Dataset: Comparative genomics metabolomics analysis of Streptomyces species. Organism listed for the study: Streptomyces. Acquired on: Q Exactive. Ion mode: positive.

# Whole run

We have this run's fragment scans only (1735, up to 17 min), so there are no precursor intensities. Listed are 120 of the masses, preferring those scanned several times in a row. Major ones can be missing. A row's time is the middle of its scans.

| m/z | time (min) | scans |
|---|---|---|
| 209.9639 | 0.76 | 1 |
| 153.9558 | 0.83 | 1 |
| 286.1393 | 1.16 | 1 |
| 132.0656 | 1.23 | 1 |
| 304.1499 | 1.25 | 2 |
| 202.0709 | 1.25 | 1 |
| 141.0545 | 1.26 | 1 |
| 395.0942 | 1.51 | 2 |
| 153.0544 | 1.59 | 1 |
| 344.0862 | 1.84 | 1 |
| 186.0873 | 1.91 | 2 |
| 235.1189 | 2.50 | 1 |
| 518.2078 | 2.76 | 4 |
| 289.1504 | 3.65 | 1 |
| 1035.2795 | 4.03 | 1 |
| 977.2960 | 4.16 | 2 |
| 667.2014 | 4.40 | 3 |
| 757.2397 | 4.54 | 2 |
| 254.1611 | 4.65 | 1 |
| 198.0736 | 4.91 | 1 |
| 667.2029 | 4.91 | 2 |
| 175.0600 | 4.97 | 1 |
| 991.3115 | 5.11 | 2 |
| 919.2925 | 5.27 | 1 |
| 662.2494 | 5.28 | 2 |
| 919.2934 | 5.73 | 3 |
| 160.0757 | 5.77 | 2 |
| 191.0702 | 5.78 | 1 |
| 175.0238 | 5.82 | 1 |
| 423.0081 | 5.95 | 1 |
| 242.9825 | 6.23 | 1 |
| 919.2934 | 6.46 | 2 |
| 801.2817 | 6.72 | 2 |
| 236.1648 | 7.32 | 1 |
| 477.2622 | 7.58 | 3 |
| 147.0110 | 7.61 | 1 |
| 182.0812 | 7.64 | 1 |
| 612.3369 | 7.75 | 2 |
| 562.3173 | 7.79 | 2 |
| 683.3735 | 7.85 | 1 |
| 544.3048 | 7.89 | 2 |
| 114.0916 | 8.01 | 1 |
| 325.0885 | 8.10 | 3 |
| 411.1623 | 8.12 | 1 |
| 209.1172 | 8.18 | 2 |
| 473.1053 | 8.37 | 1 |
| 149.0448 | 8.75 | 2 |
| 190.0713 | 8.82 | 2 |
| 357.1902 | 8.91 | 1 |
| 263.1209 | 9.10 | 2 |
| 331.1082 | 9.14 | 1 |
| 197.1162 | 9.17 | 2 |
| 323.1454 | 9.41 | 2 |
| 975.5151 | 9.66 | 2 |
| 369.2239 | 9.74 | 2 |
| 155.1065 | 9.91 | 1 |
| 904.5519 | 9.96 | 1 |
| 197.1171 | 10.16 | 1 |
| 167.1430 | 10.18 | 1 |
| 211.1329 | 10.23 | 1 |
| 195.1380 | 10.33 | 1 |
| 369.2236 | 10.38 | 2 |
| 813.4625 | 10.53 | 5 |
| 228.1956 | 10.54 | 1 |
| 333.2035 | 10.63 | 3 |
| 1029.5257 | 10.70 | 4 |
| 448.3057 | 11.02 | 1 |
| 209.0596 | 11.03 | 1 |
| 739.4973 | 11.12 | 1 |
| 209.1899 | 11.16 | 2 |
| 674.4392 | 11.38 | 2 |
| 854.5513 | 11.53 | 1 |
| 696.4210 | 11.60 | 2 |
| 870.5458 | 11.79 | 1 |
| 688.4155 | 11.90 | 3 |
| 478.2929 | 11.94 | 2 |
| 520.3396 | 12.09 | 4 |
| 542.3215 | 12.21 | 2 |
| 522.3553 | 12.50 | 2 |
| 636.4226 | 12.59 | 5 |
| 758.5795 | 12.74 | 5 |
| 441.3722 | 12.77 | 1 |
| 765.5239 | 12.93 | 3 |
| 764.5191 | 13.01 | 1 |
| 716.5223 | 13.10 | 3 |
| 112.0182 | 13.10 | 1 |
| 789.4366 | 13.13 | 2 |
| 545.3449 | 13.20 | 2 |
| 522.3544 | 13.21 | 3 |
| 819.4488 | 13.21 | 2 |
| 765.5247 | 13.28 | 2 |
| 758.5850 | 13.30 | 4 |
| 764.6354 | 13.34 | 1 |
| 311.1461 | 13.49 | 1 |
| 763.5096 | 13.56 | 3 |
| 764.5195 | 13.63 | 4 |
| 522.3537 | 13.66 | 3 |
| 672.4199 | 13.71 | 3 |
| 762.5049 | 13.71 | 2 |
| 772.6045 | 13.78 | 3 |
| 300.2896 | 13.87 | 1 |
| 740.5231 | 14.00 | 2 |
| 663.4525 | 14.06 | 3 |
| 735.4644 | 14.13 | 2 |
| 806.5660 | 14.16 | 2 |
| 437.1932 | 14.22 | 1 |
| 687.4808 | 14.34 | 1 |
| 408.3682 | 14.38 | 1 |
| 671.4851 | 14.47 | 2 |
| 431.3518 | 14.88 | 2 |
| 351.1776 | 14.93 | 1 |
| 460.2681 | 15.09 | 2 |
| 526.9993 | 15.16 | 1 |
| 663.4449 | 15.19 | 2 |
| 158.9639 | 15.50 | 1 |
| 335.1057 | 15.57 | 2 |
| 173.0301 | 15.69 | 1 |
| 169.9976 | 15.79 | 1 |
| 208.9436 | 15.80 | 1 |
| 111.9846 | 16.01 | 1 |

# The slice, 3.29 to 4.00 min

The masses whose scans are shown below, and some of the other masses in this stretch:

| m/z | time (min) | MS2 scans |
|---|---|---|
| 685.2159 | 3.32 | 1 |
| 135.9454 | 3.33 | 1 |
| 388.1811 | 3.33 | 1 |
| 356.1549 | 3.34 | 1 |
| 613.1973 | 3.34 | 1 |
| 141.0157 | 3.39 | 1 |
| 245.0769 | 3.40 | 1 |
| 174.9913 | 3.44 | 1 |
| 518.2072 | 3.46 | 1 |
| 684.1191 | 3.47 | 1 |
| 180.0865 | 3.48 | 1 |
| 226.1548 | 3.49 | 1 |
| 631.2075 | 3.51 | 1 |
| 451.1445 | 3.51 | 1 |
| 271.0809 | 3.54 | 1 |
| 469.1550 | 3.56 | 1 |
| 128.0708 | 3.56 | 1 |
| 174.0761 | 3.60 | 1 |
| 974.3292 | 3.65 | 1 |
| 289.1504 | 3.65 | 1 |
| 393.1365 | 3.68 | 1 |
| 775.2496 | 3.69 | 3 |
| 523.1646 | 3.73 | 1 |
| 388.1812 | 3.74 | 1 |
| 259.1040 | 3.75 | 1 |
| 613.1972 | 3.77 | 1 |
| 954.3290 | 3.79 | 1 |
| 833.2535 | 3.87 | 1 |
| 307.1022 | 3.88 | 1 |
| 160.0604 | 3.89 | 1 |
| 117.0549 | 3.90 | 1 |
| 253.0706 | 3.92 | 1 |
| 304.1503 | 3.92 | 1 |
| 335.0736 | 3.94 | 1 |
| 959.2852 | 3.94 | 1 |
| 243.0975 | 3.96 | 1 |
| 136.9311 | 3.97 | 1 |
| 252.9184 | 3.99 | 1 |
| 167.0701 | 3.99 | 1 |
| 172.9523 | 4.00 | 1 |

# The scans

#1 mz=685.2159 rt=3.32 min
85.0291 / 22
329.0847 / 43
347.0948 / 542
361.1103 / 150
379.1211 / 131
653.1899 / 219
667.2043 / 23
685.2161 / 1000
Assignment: Likely formula C25H42O20 ([M+Na]+, ion C25H42NaO20+).

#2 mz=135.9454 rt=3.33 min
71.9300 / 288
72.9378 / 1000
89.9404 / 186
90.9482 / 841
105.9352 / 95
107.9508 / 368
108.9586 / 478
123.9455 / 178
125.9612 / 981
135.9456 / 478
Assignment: Reads as inorganic or metal-containing ion.

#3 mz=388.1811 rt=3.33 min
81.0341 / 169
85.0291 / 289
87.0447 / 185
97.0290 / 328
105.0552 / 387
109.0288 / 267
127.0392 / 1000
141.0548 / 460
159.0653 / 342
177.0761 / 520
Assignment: Likely formula C14H26O11 ([M+NH4]+, ion C14H30NO11+).
Peak assignments: 81.0341: C5H5O+; 85.0291: C4H5O2+; 87.0447: C4H7O2+; 97.0290: C5H5O2+; 105.0552: C4H9O3+; 109.0288: C6H5O2+; 127.0392: C6H7O3+; 141.0548: C7H9O3+; 159.0653: C7H11O4+; 177.0761: C7H13O5+

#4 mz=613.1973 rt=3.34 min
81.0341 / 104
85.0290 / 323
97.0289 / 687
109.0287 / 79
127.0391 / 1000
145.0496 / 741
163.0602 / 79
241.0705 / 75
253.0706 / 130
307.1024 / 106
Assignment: Best ion formula, uncertain: C24H37O18+.
Peak assignments: 81.0341: C5H5O+; 85.0290: C4H5O2+; 97.0289: C5H5O2+; 109.0287: C6H5O2+; 127.0391: C6H7O3+; 145.0496: C6H9O4+; 163.0602: C6H11O5+; 241.0705: C11H13O6+; 253.0706: C12H13O6+; 307.1024: C12H19O9+

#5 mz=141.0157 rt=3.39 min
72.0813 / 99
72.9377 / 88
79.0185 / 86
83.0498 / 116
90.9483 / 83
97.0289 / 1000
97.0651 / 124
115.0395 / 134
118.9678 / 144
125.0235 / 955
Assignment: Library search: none. Formula: undetermined.

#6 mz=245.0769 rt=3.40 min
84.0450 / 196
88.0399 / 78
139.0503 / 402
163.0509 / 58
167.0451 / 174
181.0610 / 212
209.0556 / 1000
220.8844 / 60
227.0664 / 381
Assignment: Ion formula C9H13N2O6+; adduct and structure open.
Peak assignments: 84.0450: C4H6NO+; 88.0399: C3H6NO2+; 139.0503: C6H7N2O2+; 163.0509: C8H7N2O2+; 167.0451: C7H7N2O3+ (loss of C2H6O3); 181.0610: C8H9N2O3+ (loss of CH2O2 + H2O); 209.0556: C9H9N2O4+ (loss of 2 H2O); 227.0664: C9H11N2O5+ (loss of H2O)

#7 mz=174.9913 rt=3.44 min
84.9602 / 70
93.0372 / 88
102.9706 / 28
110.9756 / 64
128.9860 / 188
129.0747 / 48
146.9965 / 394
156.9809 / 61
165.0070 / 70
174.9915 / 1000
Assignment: Reads as calcium adduct ion (CaC4H7O5+).

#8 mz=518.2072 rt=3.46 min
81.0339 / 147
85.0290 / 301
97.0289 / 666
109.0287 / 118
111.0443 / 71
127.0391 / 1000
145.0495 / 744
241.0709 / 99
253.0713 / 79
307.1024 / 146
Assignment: Likely formula C19H32O15 ([M+NH4]+, ion C19H36NO15+).
Peak assignments: 81.0339: C5H5O+; 85.0290: C4H5O2+; 97.0289: C5H5O2+; 109.0287: C6H5O2+; 111.0443: C6H7O2+; 127.0391: C6H7O3+; 145.0495: C6H9O4+; 241.0709: C11H13O6+; 253.0713: C12H13O6+; 307.1024: C12H19O9+

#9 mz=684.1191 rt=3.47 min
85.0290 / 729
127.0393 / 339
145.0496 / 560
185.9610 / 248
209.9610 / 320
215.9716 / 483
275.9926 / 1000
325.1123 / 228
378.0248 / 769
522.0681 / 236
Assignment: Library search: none. Formula: undetermined. Losses from the precursor: C6H10O5 to 522.0681. Low-mass fragments fit 127.0393 C6H7O3+, 85.0290 C4H5O2+.

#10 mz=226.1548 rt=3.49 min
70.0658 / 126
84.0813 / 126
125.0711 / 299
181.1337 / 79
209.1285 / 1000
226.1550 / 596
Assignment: Likely formula C11H19N3O2 ([M+H]+, ion C11H20N3O2+). Class: Carboxylic acids and derivatives.
Peak assignments: 70.0658: C4H8N+; 84.0813: C5H10N+; 125.0711: C6H9N2O+; 181.1337: C10H17N2O+ (loss of CH3NO); 209.1285: C11H17N2O2+ (loss of NH3); 226.1550: C11H20N3O2+ precursor

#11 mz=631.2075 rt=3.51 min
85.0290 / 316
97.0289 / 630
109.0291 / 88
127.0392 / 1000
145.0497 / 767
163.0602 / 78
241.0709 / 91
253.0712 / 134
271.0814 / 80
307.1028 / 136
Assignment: Ion formula C24H39O19+; adduct and structure open.
Peak assignments: 85.0290: C4H5O2+; 97.0289: C5H5O2+; 109.0291: C6H5O2+; 127.0392: C6H7O3+; 145.0497: C6H9O4+; 163.0602: C6H11O5+; 241.0709: C11H13O6+; 253.0712: C12H13O6+; 271.0814: C12H15O7+; 307.1028: C12H19O9+

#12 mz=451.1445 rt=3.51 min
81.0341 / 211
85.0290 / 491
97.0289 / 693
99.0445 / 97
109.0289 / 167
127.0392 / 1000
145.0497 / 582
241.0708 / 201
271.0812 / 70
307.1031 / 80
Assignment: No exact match. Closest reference: Licoagroside B, Cc1occc(=O)c1OC1OC(COC(=O)CC(C)(O)CC(=O)O)C(O)C(O)C1O ([M+H]+ 433.1341), shifted by +18.0106 (+H2O). (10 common, 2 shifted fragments) That gives C18H27O13+. The formula is firmer than the structure.
Peak assignments: 81.0341: C5H5O+; 85.0290: C4H5O2+; 97.0289: C5H5O2+; 99.0445: C5H7O2+; 109.0289: C6H5O2+; 127.0392: C6H7O3+; 145.0497: C6H9O4+; 271.0812: C12H15O7+; 307.1031: C12H19O9+

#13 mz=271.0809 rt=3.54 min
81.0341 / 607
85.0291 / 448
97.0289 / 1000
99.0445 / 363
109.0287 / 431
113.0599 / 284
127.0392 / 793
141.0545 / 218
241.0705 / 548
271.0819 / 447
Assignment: Ion formula C12H15O7+; adduct and structure open.
Peak assignments: 81.0341: C5H5O+; 85.0291: C4H5O2+; 97.0289: C5H5O2+; 99.0445: C5H7O2+; 109.0287: C6H5O2+; 113.0599: C6H9O2+; 127.0392: C6H7O3+; 141.0545: C7H9O3+; 241.0705: C11H13O6+ (loss of CH2O); 271.0819: C12H15O7+ precursor

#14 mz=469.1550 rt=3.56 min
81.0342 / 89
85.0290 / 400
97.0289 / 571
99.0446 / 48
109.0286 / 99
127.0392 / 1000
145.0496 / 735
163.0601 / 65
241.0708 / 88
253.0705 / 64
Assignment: Ion formula C18H29O14+; adduct and structure open.
Peak assignments: 81.0342: C5H5O+; 85.0290: C4H5O2+; 97.0289: C5H5O2+; 99.0446: C5H7O2+; 109.0286: C6H5O2+; 127.0392: C6H7O3+; 145.0496: C6H9O4+; 163.0601: C6H11O5+; 241.0708: C11H13O6+; 253.0705: C12H13O6+

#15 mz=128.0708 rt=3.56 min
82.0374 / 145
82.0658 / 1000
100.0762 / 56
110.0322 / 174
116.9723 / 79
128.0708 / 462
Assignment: Ion formula C6H10NO2+; adduct and structure open. A better scan would help confirm this.
Peak assignments: 82.0658: C5H8N+ (loss of CH2O2); 100.0762: C5H10NO+ (loss of CO); 128.0708: C6H10NO2+ precursor

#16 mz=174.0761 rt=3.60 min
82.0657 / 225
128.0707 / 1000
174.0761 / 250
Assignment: Likely formula C7H11NO4 ([M+H]+, ion C7H12NO4+).
Peak assignments: 82.0657: C5H8N+ (loss of C2H4O4); 128.0707: C6H10NO2+ (loss of CH2O2); 174.0761: C7H12NO4+ precursor

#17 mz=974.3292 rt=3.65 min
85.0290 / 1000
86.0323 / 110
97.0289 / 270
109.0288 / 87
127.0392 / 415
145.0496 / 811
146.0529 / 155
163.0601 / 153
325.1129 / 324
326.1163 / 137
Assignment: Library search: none. Formula: undetermined. Low-mass fragments fit 127.0392 C6H7O3+, 109.0288 C6H5O2+, 97.0289 C5H5O2+, 85.0290 C4H5O2+.

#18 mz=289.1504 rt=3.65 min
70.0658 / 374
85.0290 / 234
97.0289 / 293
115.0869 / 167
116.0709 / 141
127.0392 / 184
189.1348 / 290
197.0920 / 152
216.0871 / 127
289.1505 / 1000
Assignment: Best ion formula, uncertain: C11H21N4O5+.
Peak assignments: 70.0658: C4H8N+; 85.0290: C4H5O2+; 97.0289: C5H5O2+; 115.0869: C5H11N2O+; 116.0709: C5H10NO2+; 127.0392: C6H7O3+; 189.1348: C7H17N4O2+; 197.0920: C9H13N2O3+ (loss of C2H8N2O2); 216.0871: C9H14NO5+ (loss of C2H7N3); 289.1505: C11H21N4O5+ precursor

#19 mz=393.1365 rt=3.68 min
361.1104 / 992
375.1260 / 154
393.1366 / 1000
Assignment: Best ion formula, uncertain: C14H26NaO11+.

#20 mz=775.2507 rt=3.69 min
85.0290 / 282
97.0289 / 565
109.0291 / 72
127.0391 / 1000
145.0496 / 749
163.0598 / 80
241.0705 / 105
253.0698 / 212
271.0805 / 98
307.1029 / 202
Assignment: Best ion formula, uncertain: C30H47O23+.
Chance of each structure: OCC1OC(OC2C3COC2C(O)C(OC2C(O)C(CO)OC(OC4C5COC4C(O)C(O)O5)C2O)O3)C(O)C(OC2OC3COC(C3O)C2O)C1O as [M+H]+ 18%; OCC1OC(OC2C3COC2C(O)C(OC2C(O)C(CO)OC(OC4C5COC4C(O)C(OC4C(O)C(O)OC(CO)C4O)O5)C2O)O3)C(O)C(O)C1O as [M+H-H2O]+ 5%; something else 77%
Peak assignments: 85.0290: C4H5O2+; 97.0289: C5H5O2+; 109.0291: C6H5O2+; 127.0391: C6H7O3+; 145.0496: C6H9O4+; 163.0598: C6H11O5+; 241.0705: C11H13O6+; 307.1029: C12H19O9+

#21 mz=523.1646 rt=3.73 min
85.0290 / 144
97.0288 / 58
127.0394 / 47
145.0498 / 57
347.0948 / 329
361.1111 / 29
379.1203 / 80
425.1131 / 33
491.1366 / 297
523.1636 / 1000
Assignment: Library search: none. Formula: undetermined. Low-mass fragments fit 145.0498 C6H9O4+, 127.0394 C6H7O3+, 97.0288 C5H5O2+, 85.0290 C4H5O2+.

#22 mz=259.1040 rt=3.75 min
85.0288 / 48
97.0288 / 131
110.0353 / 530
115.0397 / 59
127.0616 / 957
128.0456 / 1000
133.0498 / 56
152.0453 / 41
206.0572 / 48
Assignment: Acadesine, C9H14N4O5, [M+H]+, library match (level 2). SMILES NC(=O)c1ncn(C2OC(CO)C(O)C2O)c1N.
Peak assignments: 85.0288: C4H5O2+; 97.0288: C5H5O2+; 110.0353: C4H4N3O+; 115.0397: C5H7O3+; 127.0616: C4H7N4O+ (piece *n1cnc(C(N)=O)c1N); 128.0456: C4H6N3O2+; 133.0498: C5H9O4+ (piece *C1OC(CO)C(O)C1O); 152.0453: C6H6N3O2+; 206.0572: C9H8N3O3+ (loss of 2 H2O + NH3)

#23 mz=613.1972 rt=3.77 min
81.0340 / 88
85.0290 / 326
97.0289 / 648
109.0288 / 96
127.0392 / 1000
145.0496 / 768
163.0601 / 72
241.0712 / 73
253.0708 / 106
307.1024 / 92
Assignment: Best ion formula, uncertain: C24H37O18+.
Peak assignments: 81.0340: C5H5O+; 85.0290: C4H5O2+; 97.0289: C5H5O2+; 109.0288: C6H5O2+; 127.0392: C6H7O3+; 145.0496: C6H9O4+; 163.0601: C6H11O5+; 241.0712: C11H13O6+; 253.0708: C12H13O6+; 307.1024: C12H19O9+

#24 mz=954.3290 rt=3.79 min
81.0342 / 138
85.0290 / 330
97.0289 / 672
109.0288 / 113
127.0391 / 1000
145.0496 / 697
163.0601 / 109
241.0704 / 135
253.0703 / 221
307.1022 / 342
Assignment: Likely formula C36H56O28 ([M+NH4]+, ion C36H60NO28+).
Peak assignments: 81.0342: C5H5O+; 85.0290: C4H5O2+; 97.0289: C5H5O2+; 109.0288: C6H5O2+; 127.0391: C6H7O3+; 145.0496: C6H9O4+; 163.0601: C6H11O5+

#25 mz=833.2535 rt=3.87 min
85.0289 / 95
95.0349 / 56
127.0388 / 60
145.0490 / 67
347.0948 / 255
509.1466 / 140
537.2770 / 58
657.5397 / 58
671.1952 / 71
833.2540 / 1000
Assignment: Ion formula C30H50NaO25+; adduct and structure open.

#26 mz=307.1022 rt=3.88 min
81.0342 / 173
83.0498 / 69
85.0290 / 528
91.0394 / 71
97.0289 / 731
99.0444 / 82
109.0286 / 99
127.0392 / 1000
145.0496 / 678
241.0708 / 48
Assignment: Ion formula C12H19O9+; adduct and structure open.
Peak assignments: 81.0342: C5H5O+; 83.0498: C5H7O+; 85.0290: C4H5O2+; 91.0394: C3H7O3+; 97.0289: C5H5O2+; 99.0444: C5H7O2+; 109.0286: C6H5O2+; 127.0392: C6H7O3+; 145.0496: C6H9O4+; 241.0708: C11H13O6+

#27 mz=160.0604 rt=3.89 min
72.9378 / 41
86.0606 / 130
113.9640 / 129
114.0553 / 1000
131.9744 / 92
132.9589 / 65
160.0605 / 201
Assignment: Ion formula C6H10NO4+; adduct and structure open.
Chance of each structure for C6H9NO4 [M+H]+: 5-hydroxy-6-oxopiperidine-2-carboxylic acid, O=C1NC(C(=O)O)CCC1O 17%; 2-iminohexanedioic acid, N=C(CCCC(=O)O)C(=O)O 17%; O=C(O)C1CCC(C(=O)O)N1 15%; something else 51%
Peak assignments: 86.0606: C4H8NO+ (loss of C2H2O3); 114.0553: C5H8NO2+ (loss of CH2O2); 160.0605: C6H10NO4+ precursor

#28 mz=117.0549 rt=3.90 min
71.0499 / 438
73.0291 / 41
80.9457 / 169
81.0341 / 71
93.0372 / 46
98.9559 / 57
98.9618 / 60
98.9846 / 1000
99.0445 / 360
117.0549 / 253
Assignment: Ion formula C5H9O3+; adduct and structure open. A better scan would help confirm this.

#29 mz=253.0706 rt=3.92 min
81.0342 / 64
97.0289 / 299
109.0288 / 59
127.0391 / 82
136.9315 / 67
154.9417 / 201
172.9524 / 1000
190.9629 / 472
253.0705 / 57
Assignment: Best ion formula, uncertain: C12H13O6+. Another ion of the same compound would help confirm this. Much of the strong signal is not assigned to this ion.

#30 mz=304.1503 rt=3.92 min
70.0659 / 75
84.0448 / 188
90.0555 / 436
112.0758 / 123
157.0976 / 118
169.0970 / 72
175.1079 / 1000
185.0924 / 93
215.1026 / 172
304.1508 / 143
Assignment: Likely formula C12H21N3O6 ([M+H]+, ion C12H22N3O6+).
Chance of each structure for C12H21N3O6 [M+H]+: CCC(NC(=O)CCC(N)C(=O)O)C(=O)NC(C)C(=O)O (in silico) 17%; something else 83%
Peak assignments: 70.0659: C4H8N+; 84.0448: C4H6NO+; 90.0555: C3H8NO2+; 112.0758: C6H10NO+; 157.0976: C7H13N2O2+; 169.0970: C8H13N2O2+; 175.1079: C7H15N2O3+; 185.0924: C8H13N2O3+; 215.1026: C9H15N2O4+ (loss of C3H7NO2); 304.1508: C12H22N3O6+ precursor

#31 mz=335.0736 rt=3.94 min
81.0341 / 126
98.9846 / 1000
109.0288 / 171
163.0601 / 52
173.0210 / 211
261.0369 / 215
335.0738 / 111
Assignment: Likely formula C9H19O11P ([M+H]+, ion C9H20O11P+).
Chance of each structure for C9H19O11P [M+H]+: Glycerylphosphoinositol, O=P(O)(OCC(O)CO)OC1C(O)C(O)C(O)C(O)C1O 22%; O=P(O)(OCC(O)CO)OC1OC(CO)C(O)C(O)C1O 4%; O=P(O)(OC(CO)CO)OC1C(O)C(O)C(O)C(O)C1O (in silico) 3%; something else 71%
Peak assignments: 81.0341: C5H5O+; 98.9846: H4O4P+; 109.0288: C6H5O2+; 163.0601: C6H11O5+; 173.0210: C3H10O6P+; 261.0369: C6H14O9P+ (loss of C3H6O2); 335.0738: C9H20O11P+ precursor

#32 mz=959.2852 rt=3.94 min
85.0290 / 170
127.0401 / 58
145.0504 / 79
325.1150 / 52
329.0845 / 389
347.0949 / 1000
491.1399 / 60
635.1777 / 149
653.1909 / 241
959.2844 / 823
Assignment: Likely formula C36H56O28 ([M+Na]+, ion C36H56NaO28+).
Chance of each structure for C36H56O28 [M+Na]+: Neoagarohexaose, OCC1OC(O)C(O)C(OC2OC3COC(C2O)C3OC2OC(CO)C(O)C(OC3OC4COC(C3O)C4OC3OC(CO)C(O)C(OC4OC5COC(C5O)C4O)C3O)C2O)C1O 29%; OCC1OC(OC2C3COC2C(O)C(OC2C(O)C(CO)OC(OC4C5COC4C(O)C(OC4C(O)C(CO)OC(OC6C7COC6C(O)C(O)O7)C4O)O5)C2O)O3)C(O)C(O)C1O 8%; O=CC(O)C(OC1OC2COC(C1O)C2OC1OC(CO)C(O)C(OC2OC3COC(C2O)C3OC2OC(CO)C(O)C(OC3OC4COC(C4O)C3O)C2O)C1O)C(O)C(O)CO 7%; OCC1OC2OC3C4COC3C(O)C(O4)OC3C(CO)OC(OC4C(CO)OC(OC5C(CO)OC(OC6C(CO)OC(OC1C(O)C2O)C(O)C6O)C1OC51)C(O)C4O)C(O)C3O 7%; something else 49%
Peak assignments: 85.0290: C4H5O2+; 127.0401: C6H7O3+; 145.0504: C6H9O4+; 325.1150: C12H21O10+; 329.0845: C12H18NaO9+; 347.0949: C12H20NaO10+; 653.1909: C24H38NaO19+; 959.2844: C36H56NaO28+ precursor

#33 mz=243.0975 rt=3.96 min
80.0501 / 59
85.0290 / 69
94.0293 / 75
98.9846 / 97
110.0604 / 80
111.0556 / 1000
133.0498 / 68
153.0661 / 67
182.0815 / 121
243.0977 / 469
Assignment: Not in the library, but it fragments like 5-Methoxyuridine (COc1cn(C2OC(CO)C(O)C2O)c(=O)[nH]c1=O) offset by -31.9898 = -O2. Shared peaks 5, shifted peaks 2. So [M+H]+ of C10H14N2O5. Treat the relationship as a lead only.
Peak assignments: 85.0290: C4H5O2+; 94.0293: C5H4NO+; 111.0556: C5H7N2O+; 133.0498: C5H9O4+; 243.0977: C10H15N2O5+ precursor

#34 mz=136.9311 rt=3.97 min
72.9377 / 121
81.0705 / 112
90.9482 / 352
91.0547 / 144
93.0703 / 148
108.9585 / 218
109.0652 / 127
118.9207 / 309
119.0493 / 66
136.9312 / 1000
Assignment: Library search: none. Formula: undetermined. Losses from the precursor: H2O to 118.9207.

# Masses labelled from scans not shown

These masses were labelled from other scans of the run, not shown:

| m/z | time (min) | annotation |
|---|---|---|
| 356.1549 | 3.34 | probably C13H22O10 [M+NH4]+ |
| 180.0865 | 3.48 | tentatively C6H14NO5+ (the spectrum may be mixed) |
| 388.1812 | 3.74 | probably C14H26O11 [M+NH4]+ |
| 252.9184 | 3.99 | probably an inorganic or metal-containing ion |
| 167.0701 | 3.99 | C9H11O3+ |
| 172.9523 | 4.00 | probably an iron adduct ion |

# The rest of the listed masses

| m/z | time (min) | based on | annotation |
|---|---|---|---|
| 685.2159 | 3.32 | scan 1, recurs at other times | probably C25H42O20 [M+Na]+ (perhaps background, or a peak's tail) |
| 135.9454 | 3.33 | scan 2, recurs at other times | probably an inorganic or metal-containing ion (perhaps background, or a peak's tail) |
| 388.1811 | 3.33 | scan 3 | probably C14H26O11 [M+NH4]+ |
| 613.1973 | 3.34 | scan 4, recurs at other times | tentatively C24H37O18+ (perhaps background, or a peak's tail) |
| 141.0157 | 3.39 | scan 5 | unknown |
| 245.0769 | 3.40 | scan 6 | C9H13N2O6+ |
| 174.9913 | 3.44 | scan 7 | probably a calcium adduct ion |
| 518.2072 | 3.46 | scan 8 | probably C19H32O15 [M+NH4]+ |
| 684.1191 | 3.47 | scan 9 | unknown |
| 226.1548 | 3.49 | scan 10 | probably C11H19N3O2 [M+H]+ |
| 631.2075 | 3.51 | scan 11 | C24H39O19+ |
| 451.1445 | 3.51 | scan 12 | C18H27O13+ |
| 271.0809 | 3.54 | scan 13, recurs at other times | C12H15O7+ (perhaps background, or a peak's tail) |
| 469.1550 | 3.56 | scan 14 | C18H29O14+ |
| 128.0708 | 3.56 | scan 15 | probably C6H10NO2+ |
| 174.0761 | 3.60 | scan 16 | probably C7H11NO4 [M+H]+ |
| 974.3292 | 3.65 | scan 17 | unknown |
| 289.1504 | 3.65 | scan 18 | tentatively C11H21N4O5+ |
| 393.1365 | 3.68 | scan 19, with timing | probably [M+Na]+ of the molecule that gives 388.1812 (C14H26O11) |
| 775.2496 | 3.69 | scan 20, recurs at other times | tentatively C30H47O23+ (perhaps background, or a peak's tail) |
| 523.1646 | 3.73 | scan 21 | unknown |
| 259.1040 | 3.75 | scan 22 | putatively Acadesine, C9H14N4O5 [M+H]+ |
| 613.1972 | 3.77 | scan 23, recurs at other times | tentatively C24H37O18+ (perhaps background, or a peak's tail) |
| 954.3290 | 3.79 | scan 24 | probably C36H56O28 [M+NH4]+ |
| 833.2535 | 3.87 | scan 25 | probably C30H50NaO25+ |
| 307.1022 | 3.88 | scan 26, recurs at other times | C12H19O9+ (perhaps background, or a peak's tail) |
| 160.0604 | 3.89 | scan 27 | C6H10NO4+ |
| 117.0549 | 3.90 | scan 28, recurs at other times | probably C5H9O3+ (perhaps background, or a peak's tail) |
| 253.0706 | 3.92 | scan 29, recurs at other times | tentatively C12H13O6+ (the spectrum may be mixed) (perhaps background, or a peak's tail) |
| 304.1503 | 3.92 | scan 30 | probably C12H21N3O6 [M+H]+ |
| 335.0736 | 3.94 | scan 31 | probably C9H19O11P [M+H]+ |
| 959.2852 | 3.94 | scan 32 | probably C36H56O28 [M+Na]+ |
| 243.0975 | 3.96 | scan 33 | probably C10H14N2O5 [M+H]+ |
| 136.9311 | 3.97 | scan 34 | unknown |

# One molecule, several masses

- At 3.74 min, 2 masses probably come from one molecule, C14H26O11: 388.1812 [M+NH4]+ and 393.1365 [M+Na]+.